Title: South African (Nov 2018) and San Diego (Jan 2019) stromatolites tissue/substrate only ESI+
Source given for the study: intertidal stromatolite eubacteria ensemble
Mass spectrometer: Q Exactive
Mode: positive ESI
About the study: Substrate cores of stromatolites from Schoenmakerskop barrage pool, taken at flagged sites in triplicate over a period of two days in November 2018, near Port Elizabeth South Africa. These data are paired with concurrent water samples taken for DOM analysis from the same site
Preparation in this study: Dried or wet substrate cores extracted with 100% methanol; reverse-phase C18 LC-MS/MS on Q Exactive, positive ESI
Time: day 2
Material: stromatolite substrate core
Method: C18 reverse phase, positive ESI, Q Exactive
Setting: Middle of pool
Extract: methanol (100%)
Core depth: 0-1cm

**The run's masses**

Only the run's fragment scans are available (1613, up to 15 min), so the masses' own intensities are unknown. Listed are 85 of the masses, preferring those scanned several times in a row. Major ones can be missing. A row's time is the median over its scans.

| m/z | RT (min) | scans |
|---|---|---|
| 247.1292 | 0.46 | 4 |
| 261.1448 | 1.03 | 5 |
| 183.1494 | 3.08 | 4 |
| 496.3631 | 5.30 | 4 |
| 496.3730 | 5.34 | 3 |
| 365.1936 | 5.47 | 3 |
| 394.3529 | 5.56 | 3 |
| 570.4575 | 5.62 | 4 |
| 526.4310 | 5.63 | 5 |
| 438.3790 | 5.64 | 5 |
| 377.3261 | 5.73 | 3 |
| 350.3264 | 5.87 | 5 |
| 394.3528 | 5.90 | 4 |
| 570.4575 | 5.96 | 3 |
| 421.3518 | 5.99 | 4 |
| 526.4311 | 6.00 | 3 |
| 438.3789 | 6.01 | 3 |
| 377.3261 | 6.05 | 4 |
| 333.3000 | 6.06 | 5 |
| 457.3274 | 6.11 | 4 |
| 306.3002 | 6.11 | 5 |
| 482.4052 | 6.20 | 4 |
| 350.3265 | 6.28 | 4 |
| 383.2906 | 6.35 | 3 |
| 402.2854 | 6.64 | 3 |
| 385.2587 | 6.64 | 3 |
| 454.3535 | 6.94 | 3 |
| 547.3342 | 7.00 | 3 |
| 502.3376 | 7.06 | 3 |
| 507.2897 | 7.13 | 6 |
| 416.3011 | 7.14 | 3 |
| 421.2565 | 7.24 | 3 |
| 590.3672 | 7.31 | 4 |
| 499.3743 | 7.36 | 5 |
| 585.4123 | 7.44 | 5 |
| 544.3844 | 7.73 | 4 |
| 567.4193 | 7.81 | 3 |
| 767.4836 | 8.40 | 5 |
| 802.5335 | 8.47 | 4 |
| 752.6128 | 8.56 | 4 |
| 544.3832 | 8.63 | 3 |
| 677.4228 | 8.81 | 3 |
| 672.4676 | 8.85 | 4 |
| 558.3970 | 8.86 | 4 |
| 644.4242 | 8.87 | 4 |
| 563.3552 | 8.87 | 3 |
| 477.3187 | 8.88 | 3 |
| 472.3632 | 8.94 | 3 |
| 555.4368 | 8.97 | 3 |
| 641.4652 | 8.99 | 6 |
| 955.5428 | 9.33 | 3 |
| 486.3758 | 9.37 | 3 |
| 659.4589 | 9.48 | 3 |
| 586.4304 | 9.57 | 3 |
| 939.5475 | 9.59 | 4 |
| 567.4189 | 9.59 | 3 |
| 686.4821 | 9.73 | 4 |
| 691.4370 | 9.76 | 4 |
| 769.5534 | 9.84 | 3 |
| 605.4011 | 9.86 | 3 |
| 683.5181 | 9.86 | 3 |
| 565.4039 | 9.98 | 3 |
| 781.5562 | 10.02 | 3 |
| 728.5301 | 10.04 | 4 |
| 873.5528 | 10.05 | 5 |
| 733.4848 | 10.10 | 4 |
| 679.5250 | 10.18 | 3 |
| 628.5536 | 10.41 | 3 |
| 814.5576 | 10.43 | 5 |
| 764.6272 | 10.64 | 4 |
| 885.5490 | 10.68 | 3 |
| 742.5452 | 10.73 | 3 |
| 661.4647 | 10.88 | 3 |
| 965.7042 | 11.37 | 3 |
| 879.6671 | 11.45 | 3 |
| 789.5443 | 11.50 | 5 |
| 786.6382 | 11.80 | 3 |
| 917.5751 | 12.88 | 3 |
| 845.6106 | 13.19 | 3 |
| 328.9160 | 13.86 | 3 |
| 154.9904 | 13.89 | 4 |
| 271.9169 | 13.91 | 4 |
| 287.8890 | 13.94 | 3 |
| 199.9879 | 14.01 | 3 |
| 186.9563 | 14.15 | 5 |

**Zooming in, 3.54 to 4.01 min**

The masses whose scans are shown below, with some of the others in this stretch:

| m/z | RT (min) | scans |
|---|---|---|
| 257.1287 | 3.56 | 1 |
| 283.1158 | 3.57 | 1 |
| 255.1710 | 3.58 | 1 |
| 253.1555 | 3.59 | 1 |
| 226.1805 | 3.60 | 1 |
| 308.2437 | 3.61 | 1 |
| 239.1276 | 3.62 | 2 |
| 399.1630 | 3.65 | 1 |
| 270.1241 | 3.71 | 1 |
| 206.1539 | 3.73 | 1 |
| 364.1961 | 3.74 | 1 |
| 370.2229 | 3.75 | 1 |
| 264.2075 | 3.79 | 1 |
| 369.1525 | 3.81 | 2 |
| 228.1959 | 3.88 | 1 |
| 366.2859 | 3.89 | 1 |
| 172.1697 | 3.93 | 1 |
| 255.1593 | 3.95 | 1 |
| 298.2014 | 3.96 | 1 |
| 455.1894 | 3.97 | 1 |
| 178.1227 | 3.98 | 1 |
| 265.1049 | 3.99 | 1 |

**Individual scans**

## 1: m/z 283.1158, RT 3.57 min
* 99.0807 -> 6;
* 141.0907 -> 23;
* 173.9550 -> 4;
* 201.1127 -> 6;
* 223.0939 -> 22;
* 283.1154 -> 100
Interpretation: Composition C12H20NaO6+; not identified further.
Candidates for C12H20O6 [M+Na]+, with the chance of each: COC1(C)CC(OC(C)=O)OC(C)C1OC(C)=O: 0.23; methyl 5-acetyloxy-2-(acetyloxymethyl)hexanoate, COC(=O)C(CCC(C)OC(C)=O)COC(C)=O: 0.05; 2,2-bis(acetyloxymethyl)butyl acetate, CCC(COC(C)=O)(COC(C)=O)COC(C)=O: 0.04; something else: 0.68
Peak assignments: 283.1154 C12H20NaO6+ (precursor); 223.0939 C10H16NaO4+ loss of C2H4O2; 201.1127 C10H17O4+ loss of C2H3NaO2; 141.0907 C8H13O2+; 99.0807 C6H11O+

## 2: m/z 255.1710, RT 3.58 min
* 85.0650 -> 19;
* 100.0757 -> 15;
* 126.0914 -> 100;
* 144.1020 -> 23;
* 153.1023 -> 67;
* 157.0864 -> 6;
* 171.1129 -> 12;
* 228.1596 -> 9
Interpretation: Candidate ion formulas, none certain: C13H23N2O3+, score 0.73. Top candidate: [M+H]+ of C13H22N2O3. Under C13H23N2O3+: fragment formulas: 228.1596 C12H22NO3+, 171.1129 C8H15N2O2+, 157.0864 C8H13O3+, 153.1023 C8H13N2O+, 144.1020 C7H14NO2+, 126.0914 C7H12NO+, 100.0757 C5H10NO+, 85.0650 C5H9O+.

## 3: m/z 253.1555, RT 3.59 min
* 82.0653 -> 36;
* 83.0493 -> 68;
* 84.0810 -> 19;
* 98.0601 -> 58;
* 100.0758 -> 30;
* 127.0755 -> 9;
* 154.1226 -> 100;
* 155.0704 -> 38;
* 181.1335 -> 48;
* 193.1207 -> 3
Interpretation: Candidate ion formulas, none certain: C13H21N2O3+, score 0.69. Top candidate: [M+H]+ of C13H20N2O3. Under C13H21N2O3+: assigned product ions: 181.1335 C10H17N2O+, 155.0704 C8H11O3+, 154.1226 C9H16NO+, 127.0755 C7H11O2+, 100.0758 C5H10NO+, 98.0601 C5H8NO+, 84.0810 C5H10N+, 83.0493 C5H7O+, 82.0653 C5H8N+.

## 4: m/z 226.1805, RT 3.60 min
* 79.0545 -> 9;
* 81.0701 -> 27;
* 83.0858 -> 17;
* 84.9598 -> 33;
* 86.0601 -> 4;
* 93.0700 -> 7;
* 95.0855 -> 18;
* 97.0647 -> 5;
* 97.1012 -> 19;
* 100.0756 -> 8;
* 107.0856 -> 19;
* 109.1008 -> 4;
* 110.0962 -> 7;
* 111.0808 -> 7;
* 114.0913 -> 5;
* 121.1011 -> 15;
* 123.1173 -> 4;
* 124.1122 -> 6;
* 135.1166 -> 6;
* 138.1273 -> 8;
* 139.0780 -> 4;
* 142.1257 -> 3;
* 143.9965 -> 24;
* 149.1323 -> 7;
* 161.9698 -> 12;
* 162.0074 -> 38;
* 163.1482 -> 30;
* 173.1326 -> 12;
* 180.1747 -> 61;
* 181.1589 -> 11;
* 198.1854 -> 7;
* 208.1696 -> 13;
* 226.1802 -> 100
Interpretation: Tentative composition C13H24NO2+.
Peak assignments: 226.1802 C13H24NO2+ (precursor); 208.1696 C13H22NO+ loss of H2O; 198.1854 C12H24NO+ loss of CO; 181.1589 C12H21O+ loss of CH3NO; 180.1747 C12H22N+ loss of CH2O2; 173.1326 C13H17+ loss of 2 H2O + NH3; 163.1482 C12H19+ loss of CH5NO2; 149.1323 C11H17+ loss of C2H7NO2; 138.1273 C9H16N+ loss of C4H8O2; 135.1166 C10H15+ loss of C3H9NO2; 124.1122 C8H14N+; 123.1173 C9H15+; 121.1011 C9H13+; 114.0913 C6H12NO+; 111.0808 C7H11O+; 110.0962 C7H12N+; 109.1008 C8H13+; 107.0856 C8H11+; 100.0756 C5H10NO+; 97.1012 C7H13+; 97.0647 C6H9O+; 95.0855 C7H11+; 93.0700 C7H9+; 86.0601 C4H8NO+; 83.0858 C6H11+; 81.0701 C6H9+; 79.0545 C6H7+

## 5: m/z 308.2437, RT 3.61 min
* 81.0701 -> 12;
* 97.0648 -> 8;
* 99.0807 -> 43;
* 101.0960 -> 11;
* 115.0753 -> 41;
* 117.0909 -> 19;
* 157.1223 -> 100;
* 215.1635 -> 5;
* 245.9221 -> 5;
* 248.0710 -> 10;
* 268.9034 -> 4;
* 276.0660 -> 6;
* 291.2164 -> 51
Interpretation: C15H34NO5+; most likely C15H30O5 as [M+NH4]+. No structure assigned.
Peak assignments: 291.2164 C15H31O5+ loss of NH3; 215.1635 C12H23O3+; 157.1223 C9H17O2+; 117.0909 C6H13O2+; 115.0753 C6H11O2+; 101.0960 C6H13O+; 99.0807 C6H11O+; 97.0648 C6H9O+; 81.0701 C6H9+

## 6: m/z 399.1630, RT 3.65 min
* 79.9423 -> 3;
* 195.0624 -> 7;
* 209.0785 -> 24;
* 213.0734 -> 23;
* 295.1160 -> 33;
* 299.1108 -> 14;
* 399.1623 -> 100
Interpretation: C17H28NaO9+; most likely C17H28O9 as [M+Na]+. No structure assigned. Likely class: Carboxylic acids and derivatives.
Candidates for C17H28O9 [M+Na]+, with the chance of each: COC(=O)CC(C)OC(=O)CC(C)OC(=O)CC(C)OC(=O)CC(C)O (in silico): 0.20; something else: 0.80
Peak assignments: 399.1623 C17H28NaO9+ (precursor); 213.0734 C8H14NaO5+; 209.0785 C9H14NaO4+; 195.0624 C8H12NaO4+

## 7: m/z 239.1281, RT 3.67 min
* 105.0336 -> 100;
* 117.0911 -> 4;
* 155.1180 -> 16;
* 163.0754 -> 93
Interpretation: C13H19O4+; most likely C13H18O4 as [M+H]+. No structure assigned. Likely class: Benzene and substituted derivatives.
Peak assignments: 163.0754 C10H11O2+ loss of C3H8O2; 117.0911 C6H13O2+; 105.0336 C7H5O+

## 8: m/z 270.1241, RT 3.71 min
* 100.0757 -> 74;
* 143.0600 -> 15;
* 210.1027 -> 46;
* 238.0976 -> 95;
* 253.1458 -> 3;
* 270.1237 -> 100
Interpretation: C15H16N3O2+; most likely C15H15N3O2 as [M+H]+. No structure assigned.
Peak assignments: 270.1237 C15H16N3O2+ (precursor); 238.0976 C14H12N3O+ loss of CH4O; 210.1027 C13H12N3+ loss of C2H4O2; 143.0600 C9H7N2+; 100.0757 C5H10NO+

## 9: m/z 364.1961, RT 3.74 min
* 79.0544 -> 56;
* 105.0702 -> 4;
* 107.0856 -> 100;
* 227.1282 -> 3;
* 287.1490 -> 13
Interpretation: C16H30NO8+; most likely C16H26O8 as [M+NH4]+. No structure assigned. Likely class: Carboxylic acids and derivatives.
Candidates for C16H26O8 [M+NH4]+, with the chance of each: 3,6,8-triacetyloxyoctyl acetate, CC(=O)OCCC(CCC(CCOC(C)=O)OC(C)=O)OC(C)=O: 0.20; [6-acetyloxy-2,5-bis(acetyloxymethyl)hexyl] acetate, CC(=O)OCC(CCC(COC(C)=O)COC(C)=O)COC(C)=O: 0.08; 2,7,8-triacetyloxyoctyl acetate, CC(=O)OCC(CCCCC(COC(C)=O)OC(C)=O)OC(C)=O: 0.04; (3,5,6-triacetyloxy-2-methylheptyl) acetate, CC(=O)OCC(C)C(CC(OC(C)=O)C(C)OC(C)=O)OC(C)=O: 0.04; something else: 0.64
Peak assignments: 287.1490 C14H23O6+ loss of C2H7NO2; 107.0856 C8H11+; 105.0702 C8H9+; 79.0544 C6H7+

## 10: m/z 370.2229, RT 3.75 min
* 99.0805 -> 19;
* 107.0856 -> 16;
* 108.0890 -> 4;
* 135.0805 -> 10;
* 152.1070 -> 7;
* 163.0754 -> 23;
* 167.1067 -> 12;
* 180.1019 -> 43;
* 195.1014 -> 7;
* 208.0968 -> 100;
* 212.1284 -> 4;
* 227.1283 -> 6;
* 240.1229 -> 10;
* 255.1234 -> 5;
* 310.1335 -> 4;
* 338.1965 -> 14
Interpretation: Precursor loses CH4O to 338.1965. Candidate ion formulas, none certain: C19H32NO6+, score 0.74. Under C19H32NO6+: fragment formulas: 338.1965 C18H28NO5+, 255.1234 C13H19O5+, 240.1229 C12H18NO4+, 227.1283 C12H19O4+, 208.0968 C11H14NO3+, 195.1014 C11H15O3+, 180.1019 C10H14NO2+, 167.1067 C10H15O2+, 163.0754 C10H11O2+, 152.1070 C9H14NO+, 135.0805 C9H11O+, 107.0856 C8H11+, 99.0805 C6H11O+.

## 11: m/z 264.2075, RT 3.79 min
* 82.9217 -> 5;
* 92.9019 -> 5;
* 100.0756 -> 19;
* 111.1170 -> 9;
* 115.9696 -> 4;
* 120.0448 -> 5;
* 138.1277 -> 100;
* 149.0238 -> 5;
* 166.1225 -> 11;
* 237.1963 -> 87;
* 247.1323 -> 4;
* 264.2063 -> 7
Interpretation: Precursor loses HCN to 237.1963. Candidate ion formulas, none certain: C15H26N3O+, score 0.84. Top candidate: [M+H]+ of C15H25N3O. Under C15H26N3O+: fragment formulas: 237.1963 C14H25N2O+, 166.1225 C10H16NO+, 138.1277 C9H16N+, 120.0448 C7H6NO+, 111.1170 C8H15+, 100.0756 C5H10NO+.

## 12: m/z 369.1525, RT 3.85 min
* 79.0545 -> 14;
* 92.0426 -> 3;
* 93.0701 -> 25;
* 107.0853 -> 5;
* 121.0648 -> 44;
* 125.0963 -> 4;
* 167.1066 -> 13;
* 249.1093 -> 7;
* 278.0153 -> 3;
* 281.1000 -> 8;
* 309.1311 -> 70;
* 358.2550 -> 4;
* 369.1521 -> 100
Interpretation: Elutes with scan 9, and the two masses fit one molecule, C16H26O8, as [M+NH4]+ there and [M+Na]+ here. So this ion is probably C16H26NaO8+.
Candidates for C16H26O8 [M+Na]+, with the chance of each: (3,5,6-triacetyloxy-2-methylheptyl) acetate, CC(=O)OCC(C)C(CC(OC(C)=O)C(C)OC(C)=O)OC(C)=O: 0.10; (2,3,4-triacetyloxy-5-methylheptyl) acetate, CCC(C)C(OC(C)=O)C(OC(C)=O)C(COC(C)=O)OC(C)=O: 0.05; something else: 0.85
Peak assignments: 369.1521 C16H26NaO8+ (precursor); 309.1311 C14H22NaO6+ loss of C2H4O2; 281.1000 C12H18NaO6+ loss of C4H8O2; 249.1093 C12H18NaO4+; 167.1066 C10H15O2+; 125.0963 C8H13O+; 121.0648 C8H9O+; 107.0853 C8H11+; 93.0701 C7H9+; 79.0545 C6H7+

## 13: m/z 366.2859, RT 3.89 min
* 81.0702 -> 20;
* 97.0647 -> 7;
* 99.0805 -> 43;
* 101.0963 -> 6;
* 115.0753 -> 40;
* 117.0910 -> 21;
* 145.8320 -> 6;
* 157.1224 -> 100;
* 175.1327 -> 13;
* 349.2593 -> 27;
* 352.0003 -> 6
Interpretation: C18H40NO6+; most likely C18H36O6 as [M+NH4]+. No structure assigned.
Candidates for C18H36O6 [M+NH4]+, with the chance of each: C=CCOCC(C)OCC(C)OCC(C)OCC(C)OCC(C)O: 0.17; CC1COC(C)COC(C)COC(C)COC(C)COC(C)CO1: 0.11; 1,5,9,13,17,21-hexaoxacyclotetracosane, C1COCCCOCCCOCCCOCCCOCCCOC1: 0.07; C=CCOC(C)COC(C)COC(C)COC(C)COC(C)CO: 0.04; something else: 0.61
Peak assignments: 349.2593 C18H37O6+ loss of NH3; 175.1327 C9H19O3+; 157.1224 C9H17O2+; 117.0910 C6H13O2+; 115.0753 C6H11O2+; 101.0963 C6H13O+; 99.0805 C6H11O+; 97.0647 C6H9O+; 81.0702 C6H9+

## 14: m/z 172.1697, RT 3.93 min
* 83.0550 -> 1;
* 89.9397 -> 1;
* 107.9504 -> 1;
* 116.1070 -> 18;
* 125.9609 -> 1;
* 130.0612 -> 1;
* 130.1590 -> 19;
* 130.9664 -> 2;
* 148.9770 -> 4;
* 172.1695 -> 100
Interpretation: Tentatively N,N-Dibutylacetamide, CCCCN(CCCC)C(C)=O (C10H21NO, [M+H]+). Likely class: Carboxylic acids and derivatives.
Candidates for C10H21NO [M+H]+, with the chance of each: N,N-Dibutylacetamide, CCCCN(CCCC)C(C)=O: 0.64; something else: 0.36
Peak assignments: 172.1695 C10H22NO+ (precursor); 130.1590 C8H20N+ loss of C2H2O; 116.1070 C6H14NO+ loss of C4H8

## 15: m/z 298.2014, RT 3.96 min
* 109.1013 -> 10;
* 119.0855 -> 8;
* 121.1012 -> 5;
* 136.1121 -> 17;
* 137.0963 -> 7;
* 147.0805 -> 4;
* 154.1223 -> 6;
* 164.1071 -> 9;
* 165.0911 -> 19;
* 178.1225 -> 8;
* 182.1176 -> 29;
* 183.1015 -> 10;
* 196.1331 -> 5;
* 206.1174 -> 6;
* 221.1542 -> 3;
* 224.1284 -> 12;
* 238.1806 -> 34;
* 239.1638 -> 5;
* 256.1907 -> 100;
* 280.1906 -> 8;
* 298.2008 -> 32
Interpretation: Tentative composition C16H28NO4+.
Peak assignments: 298.2008 C16H28NO4+ (precursor); 280.1906 C16H26NO3+ loss of H2O; 256.1907 C14H26NO3+ loss of C2H2O; 239.1638 C14H23O3+ loss of C2H5NO; 238.1806 C14H24NO2+ loss of C2H4O2; 224.1284 C12H18NO3+ loss of C4H10O; 196.1331 C11H18NO2+; 183.1015 C10H15O3+; 182.1176 C10H16NO2+; 178.1225 C11H16NO+; 165.0911 C10H13O2+; 164.1071 C10H14NO+; 154.1223 C9H16NO+; 147.0805 C10H11O+; 137.0963 C9H13O+; 136.1121 C9H14N+; 121.1012 C9H13+; 119.0855 C9H11+; 109.1013 C8H13+

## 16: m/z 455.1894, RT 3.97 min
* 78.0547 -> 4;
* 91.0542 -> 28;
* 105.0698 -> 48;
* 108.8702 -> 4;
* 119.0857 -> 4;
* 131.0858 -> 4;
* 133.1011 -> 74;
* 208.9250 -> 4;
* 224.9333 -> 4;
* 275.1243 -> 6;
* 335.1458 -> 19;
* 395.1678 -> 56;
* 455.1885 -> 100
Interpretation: C20H32NaO10+; most likely C20H32O10 as [M+Na]+. No structure assigned.
Peak assignments: 455.1885 C20H32NaO10+ (precursor); 395.1678 C18H28NaO8+ loss of C2H4O2; 335.1458 C16H24NaO6+; 275.1243 C14H20NaO4+; 133.1011 C10H13+; 131.0858 C10H11+; 119.0857 C9H11+; 105.0698 C8H9+; 91.0542 C7H7+

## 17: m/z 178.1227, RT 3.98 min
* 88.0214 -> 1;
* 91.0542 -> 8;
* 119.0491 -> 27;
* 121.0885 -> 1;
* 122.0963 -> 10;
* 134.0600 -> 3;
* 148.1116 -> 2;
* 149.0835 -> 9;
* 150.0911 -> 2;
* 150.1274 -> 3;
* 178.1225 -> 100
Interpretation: C11H15NO, seen as [M+H]+; assigned to 4-(Diethylamino)benzaldehyde, CCN(CC)c1ccc(C=O)cc1. Likely class: Benzene and substituted derivatives.
Candidates for C11H15NO [M+H]+, with the chance of each: 4-(Diethylamino)benzaldehyde, CCN(CC)c1ccc(C=O)cc1: 0.92; something else: 0.08
Peak assignments: 178.1225 C11H16NO+ (precursor); 150.1274 C10H16N+ loss of CO; 150.0911 C9H12NO+ loss of C2H4; 149.0835 C9H11NO+•; 148.1116 C10H14N+ loss of CH2O; 134.0600 C8H8NO+ loss of C3H8; 122.0963 C8H12N+ loss of C3H4O; 119.0491 C8H7O+ loss of C3H9N; 91.0542 C7H7+ benzyl/tropylium

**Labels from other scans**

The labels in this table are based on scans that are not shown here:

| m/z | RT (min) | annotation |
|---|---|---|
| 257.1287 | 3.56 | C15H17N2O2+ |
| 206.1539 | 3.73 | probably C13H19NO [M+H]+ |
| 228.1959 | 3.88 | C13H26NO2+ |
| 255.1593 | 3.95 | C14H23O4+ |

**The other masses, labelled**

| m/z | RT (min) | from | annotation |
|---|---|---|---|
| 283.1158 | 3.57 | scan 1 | C12H20NaO6+ |
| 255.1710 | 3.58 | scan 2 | not assigned |
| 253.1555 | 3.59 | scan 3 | not assigned |
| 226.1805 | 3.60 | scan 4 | tentatively C13H24NO2+ |
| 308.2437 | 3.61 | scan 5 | probably C15H30O5 [M+NH4]+ |
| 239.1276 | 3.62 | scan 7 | probably C13H18O4 [M+H]+ |
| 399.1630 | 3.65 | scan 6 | probably C17H28O9 [M+Na]+ |
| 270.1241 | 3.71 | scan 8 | probably C15H15N3O2 [M+H]+ |
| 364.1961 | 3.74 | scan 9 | probably C16H26O8 [M+NH4]+ |
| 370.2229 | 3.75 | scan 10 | not assigned |
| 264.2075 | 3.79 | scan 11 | not assigned |
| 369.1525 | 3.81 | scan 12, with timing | probably [M+Na]+ of the molecule that gives 364.1961 (C16H26O8) |
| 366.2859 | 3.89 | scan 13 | probably C18H36O6 [M+NH4]+ |
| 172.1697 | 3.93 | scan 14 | tentatively N,N-Dibutylacetamide, C10H21NO [M+H]+, usually a lab contaminant |
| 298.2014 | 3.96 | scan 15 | tentatively C16H28NO4+ |
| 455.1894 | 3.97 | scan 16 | probably C20H32O10 [M+Na]+ |
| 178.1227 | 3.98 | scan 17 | 4-(Diethylamino)benzaldehyde, C11H15NO [M+H]+ |
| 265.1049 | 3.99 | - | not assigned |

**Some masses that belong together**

- At 3.74 min, 2 masses probably come from one molecule, C16H26O8: 364.1961 [M+NH4]+ and 369.1525 [M+Na]+.